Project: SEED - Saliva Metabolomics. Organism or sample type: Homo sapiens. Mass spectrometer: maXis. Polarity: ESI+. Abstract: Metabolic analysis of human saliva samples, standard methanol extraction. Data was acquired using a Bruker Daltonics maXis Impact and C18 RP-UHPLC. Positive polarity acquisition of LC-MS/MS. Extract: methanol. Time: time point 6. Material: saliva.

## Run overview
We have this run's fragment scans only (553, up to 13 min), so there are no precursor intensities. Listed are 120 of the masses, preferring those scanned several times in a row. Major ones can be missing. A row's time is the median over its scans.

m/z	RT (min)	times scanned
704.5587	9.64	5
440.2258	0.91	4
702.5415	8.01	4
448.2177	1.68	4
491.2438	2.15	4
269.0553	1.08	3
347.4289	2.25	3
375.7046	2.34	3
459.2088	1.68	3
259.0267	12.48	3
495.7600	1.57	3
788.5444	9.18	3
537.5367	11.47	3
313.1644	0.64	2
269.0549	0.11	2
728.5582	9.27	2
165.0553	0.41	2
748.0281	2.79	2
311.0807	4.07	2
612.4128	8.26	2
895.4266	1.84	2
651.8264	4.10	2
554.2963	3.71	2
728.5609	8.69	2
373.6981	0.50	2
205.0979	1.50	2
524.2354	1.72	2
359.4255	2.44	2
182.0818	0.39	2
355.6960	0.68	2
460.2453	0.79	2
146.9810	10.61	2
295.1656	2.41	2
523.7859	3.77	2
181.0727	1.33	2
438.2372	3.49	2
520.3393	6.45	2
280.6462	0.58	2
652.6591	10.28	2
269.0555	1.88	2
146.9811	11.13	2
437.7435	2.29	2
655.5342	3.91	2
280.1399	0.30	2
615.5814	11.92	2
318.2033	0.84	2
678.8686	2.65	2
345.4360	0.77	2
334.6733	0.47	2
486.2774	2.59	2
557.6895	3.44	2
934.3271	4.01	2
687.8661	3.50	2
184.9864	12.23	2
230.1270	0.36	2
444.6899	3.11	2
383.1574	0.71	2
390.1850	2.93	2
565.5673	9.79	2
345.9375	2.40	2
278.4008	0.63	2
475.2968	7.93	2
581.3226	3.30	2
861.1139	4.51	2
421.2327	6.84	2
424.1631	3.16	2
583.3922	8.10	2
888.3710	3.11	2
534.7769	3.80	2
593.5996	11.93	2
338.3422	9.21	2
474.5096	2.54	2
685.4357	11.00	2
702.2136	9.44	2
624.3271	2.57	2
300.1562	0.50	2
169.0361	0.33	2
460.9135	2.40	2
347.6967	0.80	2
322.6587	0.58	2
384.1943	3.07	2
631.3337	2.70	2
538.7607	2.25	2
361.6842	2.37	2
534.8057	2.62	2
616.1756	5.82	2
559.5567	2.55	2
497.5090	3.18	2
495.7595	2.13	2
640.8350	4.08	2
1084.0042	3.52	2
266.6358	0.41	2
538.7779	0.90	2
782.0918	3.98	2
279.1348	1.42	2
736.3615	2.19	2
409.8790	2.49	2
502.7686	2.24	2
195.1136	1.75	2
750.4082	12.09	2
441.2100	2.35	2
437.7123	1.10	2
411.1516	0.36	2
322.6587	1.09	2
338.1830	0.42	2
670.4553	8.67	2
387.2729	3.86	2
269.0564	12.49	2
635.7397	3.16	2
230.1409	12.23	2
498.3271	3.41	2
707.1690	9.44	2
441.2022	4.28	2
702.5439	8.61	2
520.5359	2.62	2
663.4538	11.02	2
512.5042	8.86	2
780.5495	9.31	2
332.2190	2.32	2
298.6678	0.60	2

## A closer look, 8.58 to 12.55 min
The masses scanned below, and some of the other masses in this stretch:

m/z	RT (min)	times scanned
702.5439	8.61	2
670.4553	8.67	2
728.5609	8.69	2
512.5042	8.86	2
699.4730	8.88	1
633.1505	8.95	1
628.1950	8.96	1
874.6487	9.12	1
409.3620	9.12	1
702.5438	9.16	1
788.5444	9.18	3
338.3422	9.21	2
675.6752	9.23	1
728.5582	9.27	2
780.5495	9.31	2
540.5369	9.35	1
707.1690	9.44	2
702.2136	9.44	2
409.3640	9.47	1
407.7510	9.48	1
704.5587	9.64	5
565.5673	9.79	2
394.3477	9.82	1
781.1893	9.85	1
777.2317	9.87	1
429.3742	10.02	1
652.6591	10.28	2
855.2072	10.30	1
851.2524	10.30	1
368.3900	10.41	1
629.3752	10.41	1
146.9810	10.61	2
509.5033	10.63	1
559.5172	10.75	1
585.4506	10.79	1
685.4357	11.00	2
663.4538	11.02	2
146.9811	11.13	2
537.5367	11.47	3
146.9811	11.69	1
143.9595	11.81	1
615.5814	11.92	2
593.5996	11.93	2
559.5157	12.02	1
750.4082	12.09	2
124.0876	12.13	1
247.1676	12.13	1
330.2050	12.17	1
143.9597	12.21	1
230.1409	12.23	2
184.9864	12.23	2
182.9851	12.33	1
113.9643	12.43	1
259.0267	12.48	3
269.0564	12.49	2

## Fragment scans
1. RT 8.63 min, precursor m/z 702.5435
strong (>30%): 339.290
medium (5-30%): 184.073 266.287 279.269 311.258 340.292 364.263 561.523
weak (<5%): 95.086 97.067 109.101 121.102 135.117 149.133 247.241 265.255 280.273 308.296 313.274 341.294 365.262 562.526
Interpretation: Ion formula C39H77NO7P+; adduct and structure open. Class: Glycerophospholipids.

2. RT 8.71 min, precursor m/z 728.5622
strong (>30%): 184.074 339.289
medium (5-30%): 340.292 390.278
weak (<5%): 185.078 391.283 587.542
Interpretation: Ion formula C41H79NO7P+; adduct and structure open. Class: Glycerophospholipids.

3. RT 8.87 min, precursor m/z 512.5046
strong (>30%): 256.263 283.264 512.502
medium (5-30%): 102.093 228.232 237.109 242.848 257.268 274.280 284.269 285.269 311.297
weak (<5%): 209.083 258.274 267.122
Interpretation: Ion formula C32H66NO3+; adduct and structure open.

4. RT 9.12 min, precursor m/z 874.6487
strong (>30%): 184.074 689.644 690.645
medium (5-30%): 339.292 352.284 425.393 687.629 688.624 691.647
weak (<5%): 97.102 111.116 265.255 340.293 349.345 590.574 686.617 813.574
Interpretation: Lipid: PS 42:1 (C48H92NO10P, [M+H]+).

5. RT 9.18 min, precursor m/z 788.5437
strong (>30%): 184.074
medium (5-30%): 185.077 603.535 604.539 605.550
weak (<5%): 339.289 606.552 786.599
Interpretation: Ion C42H79NO10P+, likely [M+H]+ of C42H78NO10P; structure open. Class: Glycerophospholipids.

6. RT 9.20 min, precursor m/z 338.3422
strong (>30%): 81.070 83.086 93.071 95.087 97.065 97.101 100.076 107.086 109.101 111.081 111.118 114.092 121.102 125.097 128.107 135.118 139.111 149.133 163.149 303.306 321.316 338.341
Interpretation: C22H43NO, seen as [M+H]+: FA 22:1 amide. Belongs to fatty acid amide.

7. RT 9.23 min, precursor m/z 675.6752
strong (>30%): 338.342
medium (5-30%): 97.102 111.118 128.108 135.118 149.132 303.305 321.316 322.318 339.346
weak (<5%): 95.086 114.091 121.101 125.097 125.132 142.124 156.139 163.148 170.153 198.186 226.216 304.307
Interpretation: Comes out with scan 6, and together they fit one molecule, C22H43NO, as [M+H]+ there and [2M+H]+ here. So this ion is probably C44H87N2O2+.

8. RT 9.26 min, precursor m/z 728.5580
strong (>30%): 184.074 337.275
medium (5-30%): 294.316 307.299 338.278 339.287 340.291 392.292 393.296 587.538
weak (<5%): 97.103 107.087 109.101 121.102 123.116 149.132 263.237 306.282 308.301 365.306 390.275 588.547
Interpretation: Fragments: 339.287 C21H39O3+, 337.275 C21H37O3+, 307.299 C21H39O+, 294.316 C20H40N+, 184.074 C5H15NO4P+, 121.102 C9H13+. Ion formula C41H79NO7P+; adduct and structure open. Class: Glycerophospholipids.

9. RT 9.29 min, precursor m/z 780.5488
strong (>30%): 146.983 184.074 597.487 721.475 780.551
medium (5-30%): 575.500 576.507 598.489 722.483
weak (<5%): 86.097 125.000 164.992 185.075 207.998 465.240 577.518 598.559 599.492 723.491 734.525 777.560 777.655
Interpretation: Losses from the precursor: C3H9N to 721.475. Assigned product ions: 722.483 C38H70NNaO8P+, 721.475 C39H71NaO8P+, 146.983 C2H5NaO4P+. Ion formula probably C42H80NNaO8P+. Class: Glycerophospholipids.

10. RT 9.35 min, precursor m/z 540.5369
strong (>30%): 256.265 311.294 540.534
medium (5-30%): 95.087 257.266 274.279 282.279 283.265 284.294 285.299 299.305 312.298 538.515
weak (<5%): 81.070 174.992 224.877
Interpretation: Ion formula C34H70NO3+; adduct and structure open.

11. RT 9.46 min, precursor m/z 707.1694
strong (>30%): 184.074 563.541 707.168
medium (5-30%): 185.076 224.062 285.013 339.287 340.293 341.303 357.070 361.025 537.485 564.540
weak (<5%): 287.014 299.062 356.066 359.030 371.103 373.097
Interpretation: Reads as siloxane background ion. A better scan would help confirm this.

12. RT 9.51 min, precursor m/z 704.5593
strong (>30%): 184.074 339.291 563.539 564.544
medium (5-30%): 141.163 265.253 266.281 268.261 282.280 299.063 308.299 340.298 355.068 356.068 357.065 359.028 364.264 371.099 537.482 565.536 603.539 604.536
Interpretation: Losses from the precursor: C2H8NO4P to 563.539. Ion formula C39H79NO7P+; adduct and structure open. Class: Glycerophospholipids. A better scan would help confirm this.

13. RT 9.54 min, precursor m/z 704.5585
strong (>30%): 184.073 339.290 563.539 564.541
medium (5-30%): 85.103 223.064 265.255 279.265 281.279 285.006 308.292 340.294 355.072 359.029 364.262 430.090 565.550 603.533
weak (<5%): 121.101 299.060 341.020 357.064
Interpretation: Losses from the precursor: C2H8NO4P to 563.539. Ion formula probably C39H79NO7P+. Class: Glycerophospholipids.

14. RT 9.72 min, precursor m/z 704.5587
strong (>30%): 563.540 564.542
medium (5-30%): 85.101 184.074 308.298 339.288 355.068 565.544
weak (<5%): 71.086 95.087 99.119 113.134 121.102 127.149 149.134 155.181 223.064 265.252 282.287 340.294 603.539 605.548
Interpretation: Ion formula C39H79NO7P+; adduct and structure open. Class: Glycerophospholipids.

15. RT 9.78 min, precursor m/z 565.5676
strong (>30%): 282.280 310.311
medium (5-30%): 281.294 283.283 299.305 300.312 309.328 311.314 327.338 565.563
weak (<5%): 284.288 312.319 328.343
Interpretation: Likely N-[2-(hexadecanoylamino)ethyl]octadecanamide, CCCCCCCCCCCCCCCCCC(=O)NCCNC(=O)CCCCCCCCCCCCCCC or a close isomer (C36H72N2O2, [M+H]+). Class: Fatty Acyls.

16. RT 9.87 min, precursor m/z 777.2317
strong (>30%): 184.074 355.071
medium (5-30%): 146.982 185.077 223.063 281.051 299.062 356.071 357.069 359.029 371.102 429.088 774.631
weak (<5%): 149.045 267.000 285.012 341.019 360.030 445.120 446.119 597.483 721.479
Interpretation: Reads as siloxane background ion.

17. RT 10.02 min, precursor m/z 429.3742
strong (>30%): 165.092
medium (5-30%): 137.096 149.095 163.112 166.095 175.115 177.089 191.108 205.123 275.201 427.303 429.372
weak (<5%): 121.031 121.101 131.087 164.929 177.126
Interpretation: Ion formula C29H49O2+; adduct and structure open. Class: Prenol lipids.
Ranked candidates for C29H48O2 [M+H]+:
- Cc1c(C)c2c(c(C)c1O)CCC(C)(C=CCC(C)CCCC(C)CCCC(C)C)O2 (26%)
- not listed (74%)

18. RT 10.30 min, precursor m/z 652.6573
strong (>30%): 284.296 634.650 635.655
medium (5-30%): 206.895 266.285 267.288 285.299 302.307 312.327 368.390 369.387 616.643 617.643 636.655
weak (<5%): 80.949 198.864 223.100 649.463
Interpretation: Losses: H2O (water) to 634.650. C42H85NO3, seen as [M+H]+: Cer 42:0;O2. Belongs to ceramide.

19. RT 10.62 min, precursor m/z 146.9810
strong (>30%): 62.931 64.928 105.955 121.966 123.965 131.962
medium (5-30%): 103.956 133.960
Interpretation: Reads as inorganic or metal-containing ion.

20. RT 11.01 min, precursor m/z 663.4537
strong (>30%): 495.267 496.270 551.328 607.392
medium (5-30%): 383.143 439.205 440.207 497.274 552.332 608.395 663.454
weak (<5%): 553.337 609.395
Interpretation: Level 2: Tris(2,4-di-tert-butylphenyl)phosphate | C42H63O4P | [M+H]+ | CC(C)(C)c1ccc(OP(=O)(Oc2ccc(C(C)(C)C)cc2C(C)(C)C)Oc2ccc(C(C)(C)C)cc2C(C)(C)C)c(C(C)(C)C)c1. Compound class: Organic phosphoric acids and derivatives.

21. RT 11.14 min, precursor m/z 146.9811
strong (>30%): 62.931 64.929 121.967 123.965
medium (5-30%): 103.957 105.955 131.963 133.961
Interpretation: Reads as inorganic or metal-containing ion.

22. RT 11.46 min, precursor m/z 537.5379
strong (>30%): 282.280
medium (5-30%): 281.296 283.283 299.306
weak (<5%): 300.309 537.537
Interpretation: [M+H]+ of C34H68N2O2; a weak lead is N-[2-(hexadecanoylamino)ethyl]hexadecanamide, CCCCCCCCCCCCCCCC(=O)NCCNC(=O)CCCCCCCCCCCCCCC or something close to it. Class: Fatty Acyls.

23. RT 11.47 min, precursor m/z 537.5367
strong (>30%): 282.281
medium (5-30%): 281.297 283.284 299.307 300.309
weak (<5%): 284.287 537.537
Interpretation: [M+H]+ of C34H68N2O2; a weak lead is N-[2-(hexadecanoylamino)ethyl]hexadecanamide, CCCCCCCCCCCCCCCC(=O)NCCNC(=O)CCCCCCCCCCCCCCC or something close to it. Class: Fatty Acyls.

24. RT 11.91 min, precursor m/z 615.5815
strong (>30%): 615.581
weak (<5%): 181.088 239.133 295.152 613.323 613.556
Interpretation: Ion formula C38H76N2NaO2+; adduct and structure open. This ion alone may not settle the call.

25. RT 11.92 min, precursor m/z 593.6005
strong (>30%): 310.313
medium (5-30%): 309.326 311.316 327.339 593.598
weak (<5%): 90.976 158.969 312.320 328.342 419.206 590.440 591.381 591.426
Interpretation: Peaks explained: 327.339 C20H43N2O+, 310.313 C20H40NO+, 309.326 C20H41N2+. Likely CCCCCCCCCCCCCCCCCC(=O)NCCNC(=O)CCCCCCCCCCCCCCCCC or a close isomer (C38H76N2O2, [M+H]+). Class: Fatty Acyls.

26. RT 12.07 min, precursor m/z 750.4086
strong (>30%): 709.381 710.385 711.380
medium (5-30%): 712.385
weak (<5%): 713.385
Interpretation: Candidate ion formulas, none certain: C39H60NO13+, score 0.08.

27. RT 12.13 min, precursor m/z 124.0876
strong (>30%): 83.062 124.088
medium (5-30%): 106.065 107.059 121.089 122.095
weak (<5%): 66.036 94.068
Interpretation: Fragments: 107.059 C6H7N2+, 83.062 C4H7N2+, 66.036 C4H4N+. Ion formula C6H10N3+; adduct and structure open. Class: Diazines. Possibly formed in the source.

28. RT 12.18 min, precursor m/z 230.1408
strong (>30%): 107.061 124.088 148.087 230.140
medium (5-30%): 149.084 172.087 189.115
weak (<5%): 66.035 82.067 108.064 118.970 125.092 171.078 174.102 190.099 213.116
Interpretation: Fragments: 148.087 C8H10N3+, 124.088 C6H10N3+, 107.061 C6H7N2+. Ion formula C12H16N5+; adduct and structure open. Class: Diazines.

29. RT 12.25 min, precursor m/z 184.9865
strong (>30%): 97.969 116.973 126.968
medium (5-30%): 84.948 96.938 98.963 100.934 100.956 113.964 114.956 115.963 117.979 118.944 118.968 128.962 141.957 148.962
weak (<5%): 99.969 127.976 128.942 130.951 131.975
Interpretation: Reads as inorganic or metal-containing ion.

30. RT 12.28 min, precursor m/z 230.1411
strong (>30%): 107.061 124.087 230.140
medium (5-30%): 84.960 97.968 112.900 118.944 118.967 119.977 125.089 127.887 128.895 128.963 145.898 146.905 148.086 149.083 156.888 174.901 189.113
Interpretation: Ion formula probably C12H16N5+. A better scan would help confirm this.

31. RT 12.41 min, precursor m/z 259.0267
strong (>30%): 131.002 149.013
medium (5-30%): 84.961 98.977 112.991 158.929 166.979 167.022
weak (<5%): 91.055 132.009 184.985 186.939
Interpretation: Reads as metal adduct ion.

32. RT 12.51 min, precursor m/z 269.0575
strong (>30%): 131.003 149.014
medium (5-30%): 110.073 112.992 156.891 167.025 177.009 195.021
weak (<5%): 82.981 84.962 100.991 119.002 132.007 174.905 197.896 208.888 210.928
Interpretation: Reads as metal adduct ion.

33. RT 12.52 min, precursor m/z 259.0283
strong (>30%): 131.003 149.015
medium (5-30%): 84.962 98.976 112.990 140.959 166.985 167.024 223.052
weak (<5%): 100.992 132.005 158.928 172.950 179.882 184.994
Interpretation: Reads as metal adduct ion.

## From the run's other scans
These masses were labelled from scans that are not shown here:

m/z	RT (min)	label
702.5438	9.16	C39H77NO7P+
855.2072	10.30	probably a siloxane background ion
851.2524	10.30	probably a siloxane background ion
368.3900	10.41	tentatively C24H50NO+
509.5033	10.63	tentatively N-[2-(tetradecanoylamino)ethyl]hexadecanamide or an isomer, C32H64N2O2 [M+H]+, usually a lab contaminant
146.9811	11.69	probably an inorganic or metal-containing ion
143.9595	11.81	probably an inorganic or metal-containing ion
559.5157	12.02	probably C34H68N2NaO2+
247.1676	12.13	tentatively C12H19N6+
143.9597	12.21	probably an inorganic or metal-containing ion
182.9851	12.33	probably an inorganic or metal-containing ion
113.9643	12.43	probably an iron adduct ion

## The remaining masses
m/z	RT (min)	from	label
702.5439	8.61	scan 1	C39H77NO7P+
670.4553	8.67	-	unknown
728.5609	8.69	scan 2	C41H79NO7P+
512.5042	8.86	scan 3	C32H66NO3+
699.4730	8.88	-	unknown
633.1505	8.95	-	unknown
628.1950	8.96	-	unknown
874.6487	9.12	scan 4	PS 42:1, C48H92NO10P [M+H]+
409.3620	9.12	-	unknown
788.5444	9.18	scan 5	probably C42H78NO10P [M+H]+
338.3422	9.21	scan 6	putatively FA 22:1 amide, C22H43NO [M+H]+, usually a lab contaminant
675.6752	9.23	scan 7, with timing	probably [2M+H]+ of the molecule that gives 338.3422 (putatively FA 22:1 amide), usually a lab contaminant
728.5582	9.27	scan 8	C41H79NO7P+
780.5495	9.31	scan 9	tentatively C42H80NNaO8P+
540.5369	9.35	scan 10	C34H70NO3+
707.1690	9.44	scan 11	probably a siloxane background ion
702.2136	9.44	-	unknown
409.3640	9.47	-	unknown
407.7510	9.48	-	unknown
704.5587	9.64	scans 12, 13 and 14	probably C39H79NO7P+
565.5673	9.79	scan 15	likely N-[2-(hexadecanoylamino)ethyl]octadecanamide or an isomer, C36H72N2O2 [M+H]+, usually a lab contaminant
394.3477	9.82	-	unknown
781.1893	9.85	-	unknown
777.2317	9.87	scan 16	probably a siloxane background ion
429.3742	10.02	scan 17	C29H49O2+
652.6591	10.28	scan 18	putatively Cer 42:0;O2, C42H85NO3 [M+H]+
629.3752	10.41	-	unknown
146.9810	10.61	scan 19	probably an inorganic or metal-containing ion
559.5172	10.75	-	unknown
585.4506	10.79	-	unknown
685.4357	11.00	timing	probably [M+Na]+ of the molecule that gives 663.4538 (putatively Tris(2,4-di-tert-butylphenyl)phosphate), usually a lab contaminant
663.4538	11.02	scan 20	putatively Tris(2,4-di-tert-butylphenyl)phosphate, C42H63O4P [M+H]+, usually a lab contaminant
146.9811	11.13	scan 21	probably an inorganic or metal-containing ion
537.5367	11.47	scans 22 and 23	tentatively N-[2-(hexadecanoylamino)ethyl]hexadecanamide or an isomer, C34H68N2O2 [M+H]+, usually a lab contaminant
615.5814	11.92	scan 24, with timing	probably [M+Na]+ of the molecule that gives 593.5996 (C38H76N2O2), usually a lab contaminant
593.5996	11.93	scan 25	likely CCCCCCCCCCCCCCCCCC(=O)NCCNC(=O)CCCCCCCCCCCCCCCCC or an isomer, C38H76N2O2 [M+H]+, usually a lab contaminant
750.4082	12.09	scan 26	unknown
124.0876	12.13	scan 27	C6H10N3+
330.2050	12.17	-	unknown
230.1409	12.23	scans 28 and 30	C12H16N5+
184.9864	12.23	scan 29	probably an inorganic or metal-containing ion
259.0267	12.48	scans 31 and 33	probably a metal adduct ion
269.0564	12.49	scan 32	probably a metal adduct ion

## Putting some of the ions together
- At 9.21 min, 2 masses probably come from one molecule, putatively FA 22:1 amide (C22H43NO), usually a lab contaminant: 338.3422 [M+H]+ and 675.6752 [2M+H]+.
- At 11.02 min, 2 masses probably come from one molecule, putatively Tris(2,4-di-tert-butylphenyl)phosphate (C42H63O4P), usually a lab contaminant: 663.4538 [M+H]+ and 685.4357 [M+Na]+.
- At 11.93 min, 2 masses probably come from one molecule, likely CCCCCCCCCCCCCCCCCC(=O)NCCNC(=O)CCCCCCCCCCCCCCCCC or an isomer (C38H76N2O2), usually a lab contaminant: 593.5996 [M+H]+ and 615.5814 [M+Na]+.